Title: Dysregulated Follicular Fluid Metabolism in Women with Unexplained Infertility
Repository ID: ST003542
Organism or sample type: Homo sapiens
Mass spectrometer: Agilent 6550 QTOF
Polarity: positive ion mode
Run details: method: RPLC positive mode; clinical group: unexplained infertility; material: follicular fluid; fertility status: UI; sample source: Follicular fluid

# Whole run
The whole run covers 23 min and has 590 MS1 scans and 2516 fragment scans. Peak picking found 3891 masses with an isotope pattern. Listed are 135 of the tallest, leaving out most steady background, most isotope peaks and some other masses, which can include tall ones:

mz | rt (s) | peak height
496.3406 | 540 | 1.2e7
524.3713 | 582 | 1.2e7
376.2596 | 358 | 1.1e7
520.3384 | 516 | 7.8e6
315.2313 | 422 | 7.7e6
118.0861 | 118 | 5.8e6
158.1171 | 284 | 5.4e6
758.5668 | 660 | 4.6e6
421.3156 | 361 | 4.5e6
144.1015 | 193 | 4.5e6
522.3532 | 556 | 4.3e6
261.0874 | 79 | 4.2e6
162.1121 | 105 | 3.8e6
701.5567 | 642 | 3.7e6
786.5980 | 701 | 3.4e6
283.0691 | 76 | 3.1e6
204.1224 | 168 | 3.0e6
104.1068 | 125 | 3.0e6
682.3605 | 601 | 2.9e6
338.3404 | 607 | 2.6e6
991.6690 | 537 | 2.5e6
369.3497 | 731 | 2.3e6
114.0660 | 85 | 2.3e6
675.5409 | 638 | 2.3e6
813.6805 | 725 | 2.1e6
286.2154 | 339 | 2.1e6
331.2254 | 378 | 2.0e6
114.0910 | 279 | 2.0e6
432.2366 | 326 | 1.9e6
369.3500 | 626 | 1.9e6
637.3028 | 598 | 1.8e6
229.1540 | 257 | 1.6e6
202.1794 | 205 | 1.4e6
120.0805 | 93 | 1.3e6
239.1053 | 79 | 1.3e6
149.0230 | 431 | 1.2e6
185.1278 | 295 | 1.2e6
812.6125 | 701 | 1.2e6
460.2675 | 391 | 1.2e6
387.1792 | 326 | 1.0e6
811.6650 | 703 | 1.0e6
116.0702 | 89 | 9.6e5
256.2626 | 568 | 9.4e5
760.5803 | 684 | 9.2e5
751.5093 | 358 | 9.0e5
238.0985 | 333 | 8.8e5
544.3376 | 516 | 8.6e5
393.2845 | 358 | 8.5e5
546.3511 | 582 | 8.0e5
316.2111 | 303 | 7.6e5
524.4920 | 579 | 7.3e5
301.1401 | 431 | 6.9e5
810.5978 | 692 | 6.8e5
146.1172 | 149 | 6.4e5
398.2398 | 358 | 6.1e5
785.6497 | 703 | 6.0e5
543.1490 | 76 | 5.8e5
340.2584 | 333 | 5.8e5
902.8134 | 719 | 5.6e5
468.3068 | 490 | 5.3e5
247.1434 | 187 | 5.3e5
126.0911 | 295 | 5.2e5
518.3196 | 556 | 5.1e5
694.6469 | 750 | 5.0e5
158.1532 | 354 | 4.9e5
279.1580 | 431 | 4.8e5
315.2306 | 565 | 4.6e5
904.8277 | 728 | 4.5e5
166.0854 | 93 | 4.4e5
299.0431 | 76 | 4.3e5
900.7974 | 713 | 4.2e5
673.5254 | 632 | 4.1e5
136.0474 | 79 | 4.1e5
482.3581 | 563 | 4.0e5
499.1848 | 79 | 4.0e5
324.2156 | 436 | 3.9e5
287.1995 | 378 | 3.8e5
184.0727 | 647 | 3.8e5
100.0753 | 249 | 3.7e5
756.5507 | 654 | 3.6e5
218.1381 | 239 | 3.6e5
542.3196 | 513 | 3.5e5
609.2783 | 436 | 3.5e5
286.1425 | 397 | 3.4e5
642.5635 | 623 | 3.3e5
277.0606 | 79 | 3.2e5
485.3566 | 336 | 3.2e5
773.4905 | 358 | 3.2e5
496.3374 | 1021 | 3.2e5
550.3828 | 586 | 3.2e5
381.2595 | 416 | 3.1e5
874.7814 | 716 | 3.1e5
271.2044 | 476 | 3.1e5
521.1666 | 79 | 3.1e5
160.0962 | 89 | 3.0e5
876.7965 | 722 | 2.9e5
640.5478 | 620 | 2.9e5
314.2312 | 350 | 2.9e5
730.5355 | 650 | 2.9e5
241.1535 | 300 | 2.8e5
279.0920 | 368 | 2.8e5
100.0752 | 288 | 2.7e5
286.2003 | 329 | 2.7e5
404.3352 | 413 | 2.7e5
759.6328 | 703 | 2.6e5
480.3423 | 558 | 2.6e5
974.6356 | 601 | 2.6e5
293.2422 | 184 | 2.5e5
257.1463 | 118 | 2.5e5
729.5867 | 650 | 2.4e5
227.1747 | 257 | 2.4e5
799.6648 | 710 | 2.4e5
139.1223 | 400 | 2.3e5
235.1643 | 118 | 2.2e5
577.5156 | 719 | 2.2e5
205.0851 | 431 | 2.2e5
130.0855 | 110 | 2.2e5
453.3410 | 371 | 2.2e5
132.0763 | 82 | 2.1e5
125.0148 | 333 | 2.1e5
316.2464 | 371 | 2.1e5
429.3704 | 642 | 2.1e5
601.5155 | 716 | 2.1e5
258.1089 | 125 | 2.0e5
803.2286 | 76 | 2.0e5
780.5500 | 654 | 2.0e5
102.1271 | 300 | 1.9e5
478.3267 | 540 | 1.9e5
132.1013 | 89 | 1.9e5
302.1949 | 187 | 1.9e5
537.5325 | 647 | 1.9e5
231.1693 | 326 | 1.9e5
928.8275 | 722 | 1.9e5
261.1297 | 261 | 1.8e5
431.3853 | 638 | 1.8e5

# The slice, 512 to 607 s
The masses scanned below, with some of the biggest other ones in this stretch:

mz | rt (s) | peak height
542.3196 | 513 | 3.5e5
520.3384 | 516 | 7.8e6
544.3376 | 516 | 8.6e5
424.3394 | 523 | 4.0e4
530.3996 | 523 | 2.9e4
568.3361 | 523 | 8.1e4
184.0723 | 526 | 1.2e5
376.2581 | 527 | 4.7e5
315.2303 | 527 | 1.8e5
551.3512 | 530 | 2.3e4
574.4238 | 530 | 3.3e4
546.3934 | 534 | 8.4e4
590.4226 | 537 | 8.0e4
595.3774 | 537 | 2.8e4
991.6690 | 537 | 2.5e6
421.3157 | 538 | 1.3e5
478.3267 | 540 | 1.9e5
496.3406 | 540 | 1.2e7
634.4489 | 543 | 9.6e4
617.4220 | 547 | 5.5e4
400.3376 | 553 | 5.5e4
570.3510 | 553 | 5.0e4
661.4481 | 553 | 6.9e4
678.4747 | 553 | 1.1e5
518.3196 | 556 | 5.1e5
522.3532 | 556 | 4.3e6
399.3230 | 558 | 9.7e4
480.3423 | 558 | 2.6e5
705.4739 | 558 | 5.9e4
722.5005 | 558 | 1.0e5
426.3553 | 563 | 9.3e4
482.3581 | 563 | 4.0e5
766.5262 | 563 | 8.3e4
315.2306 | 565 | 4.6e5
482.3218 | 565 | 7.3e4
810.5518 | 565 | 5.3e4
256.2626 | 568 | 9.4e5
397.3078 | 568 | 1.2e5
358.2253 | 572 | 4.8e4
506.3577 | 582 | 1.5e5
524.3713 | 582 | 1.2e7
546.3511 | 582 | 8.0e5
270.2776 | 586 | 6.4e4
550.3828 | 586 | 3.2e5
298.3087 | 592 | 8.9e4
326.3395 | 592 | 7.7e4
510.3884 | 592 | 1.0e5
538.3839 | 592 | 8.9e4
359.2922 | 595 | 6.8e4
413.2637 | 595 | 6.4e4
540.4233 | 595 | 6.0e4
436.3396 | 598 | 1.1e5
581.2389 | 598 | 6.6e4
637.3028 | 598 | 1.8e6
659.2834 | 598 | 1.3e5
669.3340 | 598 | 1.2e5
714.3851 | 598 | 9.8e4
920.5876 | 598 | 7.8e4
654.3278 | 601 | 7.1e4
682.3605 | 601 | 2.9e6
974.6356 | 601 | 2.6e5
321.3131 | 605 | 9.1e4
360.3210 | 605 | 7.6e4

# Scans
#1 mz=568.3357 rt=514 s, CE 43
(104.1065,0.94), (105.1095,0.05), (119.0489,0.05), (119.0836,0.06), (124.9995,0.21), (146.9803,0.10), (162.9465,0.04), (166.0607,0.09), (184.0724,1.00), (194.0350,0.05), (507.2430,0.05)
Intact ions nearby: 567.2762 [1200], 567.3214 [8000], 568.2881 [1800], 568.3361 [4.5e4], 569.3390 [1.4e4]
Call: C30H51NO7P+; most likely C30H50NO7P as [M+H]+. No structure assigned. Likely class: Glycerophospholipids.
Fragment ions: m/z 104.1065 C5H14NO+; m/z 119.0489 C8H7O+; m/z 124.9995 C2H6O4P+; m/z 184.0724 C5H15NO4P+

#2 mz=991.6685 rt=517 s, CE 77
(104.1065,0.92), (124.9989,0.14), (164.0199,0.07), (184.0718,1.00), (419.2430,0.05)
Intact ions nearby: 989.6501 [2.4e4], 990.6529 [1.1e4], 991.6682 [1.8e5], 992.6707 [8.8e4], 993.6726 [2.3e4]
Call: Ion formula probably C48H101N2O14P2+.
Fragment ions: m/z 104.1065 C5H14NO+; m/z 124.9989 C2H6O4P+; m/z 184.0718 C5H15NO4P+; m/z 419.2430 C23H36N2O3P+

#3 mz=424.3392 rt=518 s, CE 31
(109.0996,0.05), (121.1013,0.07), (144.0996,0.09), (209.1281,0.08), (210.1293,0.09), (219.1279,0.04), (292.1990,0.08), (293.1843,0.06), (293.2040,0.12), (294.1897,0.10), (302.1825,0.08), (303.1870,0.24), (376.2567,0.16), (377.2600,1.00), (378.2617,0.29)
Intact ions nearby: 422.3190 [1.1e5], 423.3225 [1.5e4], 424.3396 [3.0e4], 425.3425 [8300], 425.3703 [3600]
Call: Ion formula probably C25H46NO4+. This scan alone may not settle the call. Much of the strong signal is not assigned to this ion.

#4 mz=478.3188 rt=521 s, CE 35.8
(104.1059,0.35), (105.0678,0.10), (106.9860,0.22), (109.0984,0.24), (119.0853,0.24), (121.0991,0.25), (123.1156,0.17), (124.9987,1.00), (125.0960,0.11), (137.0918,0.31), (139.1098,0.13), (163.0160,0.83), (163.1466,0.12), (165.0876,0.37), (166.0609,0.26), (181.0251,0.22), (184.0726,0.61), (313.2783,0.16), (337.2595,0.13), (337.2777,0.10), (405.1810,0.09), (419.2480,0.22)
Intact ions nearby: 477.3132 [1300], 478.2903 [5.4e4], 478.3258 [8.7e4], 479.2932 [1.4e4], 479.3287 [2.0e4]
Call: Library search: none. No formula scored well. Small ions: 163.1466 C12H19+, 125.0960 C8H13O+, 123.1156 C9H15+, 119.0853 C9H11+, 104.1059 C5H14NO+.

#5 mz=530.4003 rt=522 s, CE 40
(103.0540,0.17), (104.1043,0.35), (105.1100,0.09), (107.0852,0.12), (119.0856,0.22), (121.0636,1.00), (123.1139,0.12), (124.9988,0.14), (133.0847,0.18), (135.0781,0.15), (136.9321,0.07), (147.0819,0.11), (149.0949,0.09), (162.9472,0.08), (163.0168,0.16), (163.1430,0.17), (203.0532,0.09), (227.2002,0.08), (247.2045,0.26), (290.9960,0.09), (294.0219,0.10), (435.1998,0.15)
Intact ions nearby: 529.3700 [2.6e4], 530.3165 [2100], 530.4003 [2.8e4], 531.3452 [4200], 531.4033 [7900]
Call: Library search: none. No formula scored well. Small ions: 163.1430 C7H19N2O2+, 107.0852 C8H11+, 103.0540 C8H7+.

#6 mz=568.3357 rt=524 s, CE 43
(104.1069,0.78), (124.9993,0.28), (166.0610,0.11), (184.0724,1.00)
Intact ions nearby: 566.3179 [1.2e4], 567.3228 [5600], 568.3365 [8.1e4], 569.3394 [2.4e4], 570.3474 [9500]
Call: C30H51NO7P+; most likely C30H50NO7P as [M+H]+. No structure assigned. Likely class: Glycerophospholipids.
Fragment ions: m/z 104.1069 C5H14NO+; m/z 124.9993 C2H6O4P+; m/z 166.0610 C5H13NO3P+; m/z 184.0724 C5H15NO4P+

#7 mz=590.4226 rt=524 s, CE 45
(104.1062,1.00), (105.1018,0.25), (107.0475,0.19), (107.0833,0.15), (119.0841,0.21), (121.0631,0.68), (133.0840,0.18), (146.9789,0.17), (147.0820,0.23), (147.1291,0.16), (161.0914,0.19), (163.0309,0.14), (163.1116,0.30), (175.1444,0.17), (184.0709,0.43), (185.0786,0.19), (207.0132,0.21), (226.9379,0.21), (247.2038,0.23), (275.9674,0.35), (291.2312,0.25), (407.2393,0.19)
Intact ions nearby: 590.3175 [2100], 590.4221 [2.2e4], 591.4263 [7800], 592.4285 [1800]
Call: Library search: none. No formula scored well. Small ions: 161.0914 C6H13N2O3+, 105.1018 C4H13N2O+, 104.1062 C5H14NO+.

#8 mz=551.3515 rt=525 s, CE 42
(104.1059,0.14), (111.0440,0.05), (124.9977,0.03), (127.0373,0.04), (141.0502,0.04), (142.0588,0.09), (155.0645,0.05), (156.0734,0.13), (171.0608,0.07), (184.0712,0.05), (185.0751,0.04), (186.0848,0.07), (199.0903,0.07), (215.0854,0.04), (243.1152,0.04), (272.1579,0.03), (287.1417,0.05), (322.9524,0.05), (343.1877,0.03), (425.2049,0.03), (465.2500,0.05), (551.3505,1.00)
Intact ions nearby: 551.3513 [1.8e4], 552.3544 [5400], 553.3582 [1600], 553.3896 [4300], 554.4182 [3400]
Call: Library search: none. No formula scored well. Small ions: 111.0440 C6H7O2+, 104.1059 C5H14NO+.

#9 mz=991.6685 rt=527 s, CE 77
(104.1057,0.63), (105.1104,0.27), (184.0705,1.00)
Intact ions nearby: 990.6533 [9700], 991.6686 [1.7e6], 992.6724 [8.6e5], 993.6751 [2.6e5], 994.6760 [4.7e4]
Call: Ion formula probably C48H101N2O14P2+. This ion alone may not settle the call.

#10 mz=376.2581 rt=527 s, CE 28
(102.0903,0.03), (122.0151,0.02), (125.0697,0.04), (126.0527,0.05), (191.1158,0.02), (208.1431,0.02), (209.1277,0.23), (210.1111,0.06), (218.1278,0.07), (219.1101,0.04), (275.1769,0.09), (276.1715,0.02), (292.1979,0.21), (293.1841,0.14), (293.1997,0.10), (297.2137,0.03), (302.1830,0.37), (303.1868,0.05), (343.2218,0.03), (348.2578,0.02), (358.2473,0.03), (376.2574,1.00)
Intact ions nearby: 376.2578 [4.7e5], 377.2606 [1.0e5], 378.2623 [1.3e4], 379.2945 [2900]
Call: The ion is C21H34N3O3+.

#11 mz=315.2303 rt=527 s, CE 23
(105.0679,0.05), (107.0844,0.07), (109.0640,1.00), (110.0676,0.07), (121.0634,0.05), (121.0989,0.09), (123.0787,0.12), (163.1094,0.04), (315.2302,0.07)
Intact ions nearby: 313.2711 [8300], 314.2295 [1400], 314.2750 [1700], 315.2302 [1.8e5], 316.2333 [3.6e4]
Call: Tentatively progesterone, CC(=O)C1CCC2C3CCC4=CC(=O)CCC4(C)C3CCC12C or a related isomer (C21H30O2, [M+H]+). Likely class: Steroids and steroid derivatives. This scan alone may not settle the call.
Fragment ions: m/z 107.0844 C8H11+; m/z 109.0640 C7H9O+; m/z 121.0634 C8H9O+; m/z 315.2302 C21H31O2+ precursor
Chance of each structure for C21H30O2 [M+H]+: 0.47 progesterone, CC(=O)C1CCC2C3CCC4=CC(=O)CCC4(C)C3CCC12C; 0.14 CC(=O)C1CCC2C1CCC1(C)C2CCC2=CC(=O)CCC21C; 0.09 C=C1CCC(O)CC1=CC=C1CCCC2(C)C(C(C)=O)CCC12; 0.05 CC(C)C12CCC3C(CCC4=CC(=O)CCC43C)C1CCC2=O; 0.03 CC(=O)C1CCC2C3CCC4=CCC(=O)CC4(C)C3CCC12C; 0.22 other

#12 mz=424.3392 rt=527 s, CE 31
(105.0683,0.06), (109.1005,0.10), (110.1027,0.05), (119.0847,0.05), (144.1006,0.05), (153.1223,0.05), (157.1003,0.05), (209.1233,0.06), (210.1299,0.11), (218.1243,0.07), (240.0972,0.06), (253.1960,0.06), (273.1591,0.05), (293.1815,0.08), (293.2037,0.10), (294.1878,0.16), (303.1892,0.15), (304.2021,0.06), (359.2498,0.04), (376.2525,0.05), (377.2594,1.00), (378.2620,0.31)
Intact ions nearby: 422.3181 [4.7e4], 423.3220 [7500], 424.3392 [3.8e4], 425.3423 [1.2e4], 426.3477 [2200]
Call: Ion formula probably C25H46NO4+. This scan alone may not settle the call. Much of the strong signal is not assigned to this ion.

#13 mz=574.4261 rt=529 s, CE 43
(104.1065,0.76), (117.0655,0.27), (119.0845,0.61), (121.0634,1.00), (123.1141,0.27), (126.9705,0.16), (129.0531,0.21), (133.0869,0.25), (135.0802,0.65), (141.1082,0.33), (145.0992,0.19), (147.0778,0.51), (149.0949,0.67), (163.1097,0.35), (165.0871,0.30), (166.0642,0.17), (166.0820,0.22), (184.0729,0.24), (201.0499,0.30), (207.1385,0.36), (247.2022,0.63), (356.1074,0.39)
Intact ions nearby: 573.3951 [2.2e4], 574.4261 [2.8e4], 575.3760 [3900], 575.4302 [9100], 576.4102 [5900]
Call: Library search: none. No formula scored well. Small ions: 149.0949 C10H13O+, 135.0802 C9H11O+, 119.0845 C9H11+, 117.0655 C4H9N2O2+, 104.1065 C5H14NO+.

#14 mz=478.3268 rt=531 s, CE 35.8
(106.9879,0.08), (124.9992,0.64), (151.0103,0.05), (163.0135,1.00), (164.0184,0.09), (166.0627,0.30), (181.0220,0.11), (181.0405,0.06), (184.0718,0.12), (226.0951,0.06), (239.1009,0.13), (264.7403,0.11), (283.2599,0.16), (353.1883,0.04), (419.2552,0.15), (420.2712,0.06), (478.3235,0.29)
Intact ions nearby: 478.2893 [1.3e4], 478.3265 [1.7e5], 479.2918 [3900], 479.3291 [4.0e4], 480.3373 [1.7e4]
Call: The ion is C24H49NO6P+. This ion alone may not settle the call.

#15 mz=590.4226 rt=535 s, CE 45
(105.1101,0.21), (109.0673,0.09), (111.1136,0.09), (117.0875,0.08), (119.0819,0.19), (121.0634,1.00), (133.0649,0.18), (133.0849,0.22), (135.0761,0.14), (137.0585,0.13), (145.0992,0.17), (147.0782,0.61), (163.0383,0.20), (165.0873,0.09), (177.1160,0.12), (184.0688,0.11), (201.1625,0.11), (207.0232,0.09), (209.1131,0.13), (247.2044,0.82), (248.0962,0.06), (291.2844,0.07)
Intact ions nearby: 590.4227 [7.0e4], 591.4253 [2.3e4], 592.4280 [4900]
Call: Ion formula probably C31H60NO9+.
Fragment ions: m/z 121.0634 C8H9O+; m/z 133.0649 C9H9O+; m/z 137.0585 C8H9O2+; m/z 163.0383 C9H7O3+; m/z 201.1625 C15H21+; m/z 247.2044 C17H27O+
Chance of each structure for C31H56O9 [M+NH4]+: 0.38 CCCCCCCCCc1ccc(OCCOCCOCCOCCOCCOCCOCCOCCO)cc1; 0.62 other

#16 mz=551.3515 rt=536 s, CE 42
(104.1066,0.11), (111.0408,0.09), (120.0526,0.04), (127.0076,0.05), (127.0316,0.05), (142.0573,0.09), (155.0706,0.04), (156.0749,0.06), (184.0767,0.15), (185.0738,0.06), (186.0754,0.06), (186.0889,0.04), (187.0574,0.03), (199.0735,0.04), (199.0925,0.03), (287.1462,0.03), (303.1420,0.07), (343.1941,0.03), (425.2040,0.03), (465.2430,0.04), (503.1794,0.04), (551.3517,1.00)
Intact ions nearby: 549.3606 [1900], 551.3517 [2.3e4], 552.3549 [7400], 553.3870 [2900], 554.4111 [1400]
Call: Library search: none. No formula scored well. Small ions: 104.1066 C5H14NO+.

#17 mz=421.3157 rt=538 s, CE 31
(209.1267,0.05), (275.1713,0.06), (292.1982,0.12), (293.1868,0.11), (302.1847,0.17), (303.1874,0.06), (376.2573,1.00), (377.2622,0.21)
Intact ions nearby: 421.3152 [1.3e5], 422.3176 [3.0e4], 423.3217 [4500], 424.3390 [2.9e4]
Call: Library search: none. Ranked ion formulas (unconfirmed): C23H41N4O3+ 0.10. Losses from the precursor: C2H7N to 376.2573.

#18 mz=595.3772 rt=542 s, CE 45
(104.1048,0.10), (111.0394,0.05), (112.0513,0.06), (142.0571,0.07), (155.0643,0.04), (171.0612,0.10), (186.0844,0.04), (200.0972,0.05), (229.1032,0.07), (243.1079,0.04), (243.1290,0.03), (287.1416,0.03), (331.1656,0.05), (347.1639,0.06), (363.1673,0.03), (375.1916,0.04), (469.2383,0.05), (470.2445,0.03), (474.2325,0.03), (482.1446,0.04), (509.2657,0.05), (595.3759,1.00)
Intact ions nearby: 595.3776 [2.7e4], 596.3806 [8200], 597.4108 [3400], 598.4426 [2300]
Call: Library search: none. No formula scored well.

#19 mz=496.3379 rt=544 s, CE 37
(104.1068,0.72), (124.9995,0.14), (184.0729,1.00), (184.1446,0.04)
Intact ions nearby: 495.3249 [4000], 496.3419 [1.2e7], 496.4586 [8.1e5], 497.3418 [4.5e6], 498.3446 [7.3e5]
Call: LPC 16:0, C24H50NO7P, [M+H]+; lysophosphatidylcholine by its class-specific fragments. Branching and the place of the chain on the backbone are not determined.
Fragment ions: m/z 104.1068 C5H14NO+; m/z 124.9995 C2H6O4P+; m/z 184.0729 C5H15NO4P+

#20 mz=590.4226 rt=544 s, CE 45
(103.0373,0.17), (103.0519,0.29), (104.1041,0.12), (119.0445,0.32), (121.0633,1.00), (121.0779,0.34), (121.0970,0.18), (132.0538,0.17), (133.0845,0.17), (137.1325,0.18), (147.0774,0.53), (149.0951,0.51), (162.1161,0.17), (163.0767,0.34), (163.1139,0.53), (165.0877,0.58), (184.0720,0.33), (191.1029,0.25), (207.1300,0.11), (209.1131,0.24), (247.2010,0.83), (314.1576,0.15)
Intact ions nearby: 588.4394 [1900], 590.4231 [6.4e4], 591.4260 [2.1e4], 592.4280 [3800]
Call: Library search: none. No formula scored well. Small ions: 149.0951 C10H13O+.

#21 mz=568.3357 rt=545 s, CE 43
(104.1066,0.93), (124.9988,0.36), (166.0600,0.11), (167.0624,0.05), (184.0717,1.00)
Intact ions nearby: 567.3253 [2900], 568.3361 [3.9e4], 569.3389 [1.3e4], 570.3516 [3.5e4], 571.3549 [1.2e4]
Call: C30H51NO7P+; most likely C30H50NO7P as [M+H]+. No structure assigned. Likely class: Glycerophospholipids.
Fragment ions: m/z 104.1066 C5H14NO+; m/z 124.9988 C2H6O4P+; m/z 184.0717 C5H15NO4P+

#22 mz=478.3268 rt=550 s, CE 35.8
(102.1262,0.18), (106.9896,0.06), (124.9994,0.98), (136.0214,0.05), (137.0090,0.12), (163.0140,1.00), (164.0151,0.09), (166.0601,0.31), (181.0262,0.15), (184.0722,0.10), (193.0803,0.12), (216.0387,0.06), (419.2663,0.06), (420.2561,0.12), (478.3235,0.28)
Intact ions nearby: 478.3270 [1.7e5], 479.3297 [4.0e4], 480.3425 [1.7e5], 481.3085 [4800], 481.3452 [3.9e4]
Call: A weak lead: LPC O-16:2, C24H48NO6P, [M+H]+. This scan alone may not settle the call.
Fragment ions: m/z 102.1262 C6H16N+; m/z 124.9994 C2H6O4P+; m/z 163.0140 C5H8O4P+; m/z 184.0722 C5H15NO4P+; m/z 478.3235 C24H49NO6P+ precursor

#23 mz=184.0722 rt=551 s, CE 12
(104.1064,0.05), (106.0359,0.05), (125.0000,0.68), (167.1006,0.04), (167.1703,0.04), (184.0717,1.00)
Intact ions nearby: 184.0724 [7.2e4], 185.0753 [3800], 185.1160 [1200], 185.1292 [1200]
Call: This mass peaks at the same time as that of scan 1, whose fragments include this mass, so it may be a piece broken off in the ion source. Going by this scan only: The ion is C5H15NO4P+. This scan alone may not settle the call.
Fragment ions: m/z 104.1064 C5H14NO+; m/z 125.0000 C2H6O4P+; m/z 184.0717 C5H15NO4P+ precursor

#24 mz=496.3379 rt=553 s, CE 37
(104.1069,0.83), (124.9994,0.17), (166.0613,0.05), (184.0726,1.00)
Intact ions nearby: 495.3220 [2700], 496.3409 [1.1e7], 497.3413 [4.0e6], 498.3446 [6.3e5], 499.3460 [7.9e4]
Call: Level 3: LPC 16:0 | C24H50NO7P | [M+H]+. Branching and the place of the chain on the backbone are not determined.
Fragment ions: m/z 104.1069 C5H14NO+; m/z 124.9994 C2H6O4P+; m/z 166.0613 C5H13NO3P+; m/z 184.0726 C5H15NO4P+

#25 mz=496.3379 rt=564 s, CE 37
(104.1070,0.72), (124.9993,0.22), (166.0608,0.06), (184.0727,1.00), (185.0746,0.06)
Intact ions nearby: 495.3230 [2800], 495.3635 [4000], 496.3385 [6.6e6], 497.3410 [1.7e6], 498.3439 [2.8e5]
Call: [M+H]+ of LPC 16:0, C24H50NO7P (rule-based lipid annotation). The spectrum gives chain length, not branching or attachment site.
Fragment ions: m/z 104.1070 C5H14NO+; m/z 124.9993 C2H6O4P+; m/z 166.0608 C5H13NO3P+; m/z 184.0727 C5H15NO4P+

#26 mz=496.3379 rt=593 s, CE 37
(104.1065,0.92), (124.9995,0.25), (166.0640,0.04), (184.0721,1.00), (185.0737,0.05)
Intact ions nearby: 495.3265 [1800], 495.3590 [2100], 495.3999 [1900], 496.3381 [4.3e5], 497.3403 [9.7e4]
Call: Fragments are those of a lysophosphatidylcholine. Mass fits LPC 16:0, C24H50NO7P, as [M+H]+.
Fragment ions: m/z 104.1065 C5H14NO+; m/z 124.9995 C2H6O4P+; m/z 166.0640 C12H8N+; m/z 184.0721 C5H15NO4P+

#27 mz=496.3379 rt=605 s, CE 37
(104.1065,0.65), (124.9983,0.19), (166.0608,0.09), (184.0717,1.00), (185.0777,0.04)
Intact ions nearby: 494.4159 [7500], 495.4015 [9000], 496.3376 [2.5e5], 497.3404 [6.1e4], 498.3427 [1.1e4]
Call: Lipid: LPC 16:0 (C24H50NO7P, [M+H]+). The spectrum gives chain length, not branching or attachment site.
Fragment ions: m/z 104.1065 C5H14NO+; m/z 124.9983 C2H6O4P+; m/z 166.0608 C5H13NO3P+; m/z 184.0717 C5H15NO4P+

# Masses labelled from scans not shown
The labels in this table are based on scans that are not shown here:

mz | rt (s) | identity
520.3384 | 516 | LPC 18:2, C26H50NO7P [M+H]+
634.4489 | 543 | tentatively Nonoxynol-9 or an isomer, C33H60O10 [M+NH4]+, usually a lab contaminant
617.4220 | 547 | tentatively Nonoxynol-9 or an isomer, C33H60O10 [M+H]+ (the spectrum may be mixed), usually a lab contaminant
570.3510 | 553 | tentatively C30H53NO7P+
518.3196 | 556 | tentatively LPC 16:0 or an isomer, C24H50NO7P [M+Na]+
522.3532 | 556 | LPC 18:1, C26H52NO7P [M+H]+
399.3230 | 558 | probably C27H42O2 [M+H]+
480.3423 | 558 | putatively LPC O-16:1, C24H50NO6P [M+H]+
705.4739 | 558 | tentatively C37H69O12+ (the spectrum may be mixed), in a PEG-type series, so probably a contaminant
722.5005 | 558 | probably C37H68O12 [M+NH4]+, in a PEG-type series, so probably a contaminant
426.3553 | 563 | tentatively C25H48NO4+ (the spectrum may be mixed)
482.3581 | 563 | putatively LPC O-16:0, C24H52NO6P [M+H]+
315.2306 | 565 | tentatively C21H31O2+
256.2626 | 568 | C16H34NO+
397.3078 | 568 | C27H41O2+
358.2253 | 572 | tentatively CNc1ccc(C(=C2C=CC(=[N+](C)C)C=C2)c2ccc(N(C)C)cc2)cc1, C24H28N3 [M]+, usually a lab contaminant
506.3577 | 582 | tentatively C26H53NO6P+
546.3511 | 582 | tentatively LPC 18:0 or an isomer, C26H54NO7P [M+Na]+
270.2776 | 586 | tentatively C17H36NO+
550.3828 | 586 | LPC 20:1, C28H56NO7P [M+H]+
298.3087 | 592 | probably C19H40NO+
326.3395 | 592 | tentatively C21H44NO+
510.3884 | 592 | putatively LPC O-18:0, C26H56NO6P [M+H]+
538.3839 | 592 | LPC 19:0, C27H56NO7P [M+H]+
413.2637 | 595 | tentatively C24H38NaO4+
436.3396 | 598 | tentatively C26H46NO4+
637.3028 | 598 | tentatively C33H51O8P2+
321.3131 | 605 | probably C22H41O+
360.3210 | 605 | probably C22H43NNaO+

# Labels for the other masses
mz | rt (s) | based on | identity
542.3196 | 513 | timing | probably [M+Na]+ of the molecule that gives 520.3384 (LPC 18:2)
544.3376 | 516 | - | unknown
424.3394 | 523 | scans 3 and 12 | tentatively C25H46NO4+ (the spectrum may be mixed)
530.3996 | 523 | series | probably a PEG-type polymer or detergent, in a series 44.026 Da apart in neutral mass
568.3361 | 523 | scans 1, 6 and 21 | probably C30H50NO7P [M+H]+
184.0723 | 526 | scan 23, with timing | C5H15NO4P+, probably an in-source fragment of the molecule that gives 568.3361 (C30H50NO7P)
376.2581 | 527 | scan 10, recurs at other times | probably C21H34N3O3+ (perhaps background, or a peak's tail)
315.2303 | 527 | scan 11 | tentatively progesterone or an isomer, C21H30O2 [M+H]+
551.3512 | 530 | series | probably a PEG-type polymer or detergent, in a series 44.026 Da apart in neutral mass
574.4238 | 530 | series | probably a PEG-type polymer or detergent, in a series 44.026 Da apart in neutral mass
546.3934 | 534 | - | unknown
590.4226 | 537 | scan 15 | tentatively C31H60NO9+, in a PEG-type series, so probably a contaminant
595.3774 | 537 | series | probably a PEG-type polymer or detergent, in a series 44.026 Da apart in neutral mass
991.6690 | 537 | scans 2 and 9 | tentatively C48H101N2O14P2+
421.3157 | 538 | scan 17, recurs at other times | unknown (perhaps background, or a peak's tail)
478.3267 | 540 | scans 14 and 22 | tentatively LPC O-16:2, C24H48NO6P [M+H]+
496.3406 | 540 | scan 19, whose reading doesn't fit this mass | unknown
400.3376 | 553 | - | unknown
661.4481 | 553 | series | probably a PEG-type polymer or detergent, in a series 44.026 Da apart in neutral mass
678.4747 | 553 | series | probably a PEG-type polymer or detergent, in a series 44.026 Da apart in neutral mass
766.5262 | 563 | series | probably a PEG-type polymer or detergent, in a series 44.026 Da apart in neutral mass
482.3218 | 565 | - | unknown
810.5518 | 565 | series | probably a PEG-type polymer or detergent, in a series 44.026 Da apart in neutral mass
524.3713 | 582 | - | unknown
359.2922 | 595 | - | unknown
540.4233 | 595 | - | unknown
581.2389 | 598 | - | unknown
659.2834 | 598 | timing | probably [M+Na]+ of the molecule that gives 637.3028 (tentatively C33H50O8P2)
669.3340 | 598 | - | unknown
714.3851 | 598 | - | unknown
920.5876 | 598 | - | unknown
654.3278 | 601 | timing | probably [M+NH4]+ of the molecule that gives 637.3028 (tentatively C33H50O8P2)
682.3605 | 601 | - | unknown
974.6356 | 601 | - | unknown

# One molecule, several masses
- At 516 s, 2 masses probably come from one molecule, LPC 18:2 (C26H50NO7P): 520.3384 [M+H]+ and 542.3196 [M+Na]+.
- At 523 s, 2 masses probably come from one molecule, C30H50NO7P: 568.3361 [M+H]+ and 184.0723 fragment.
- At 598 s, 3 masses probably come from one molecule, C33H50O8P2: 637.3028 [M+H]+, 659.2834 [M+Na]+ and 654.3278 [M+NH4]+.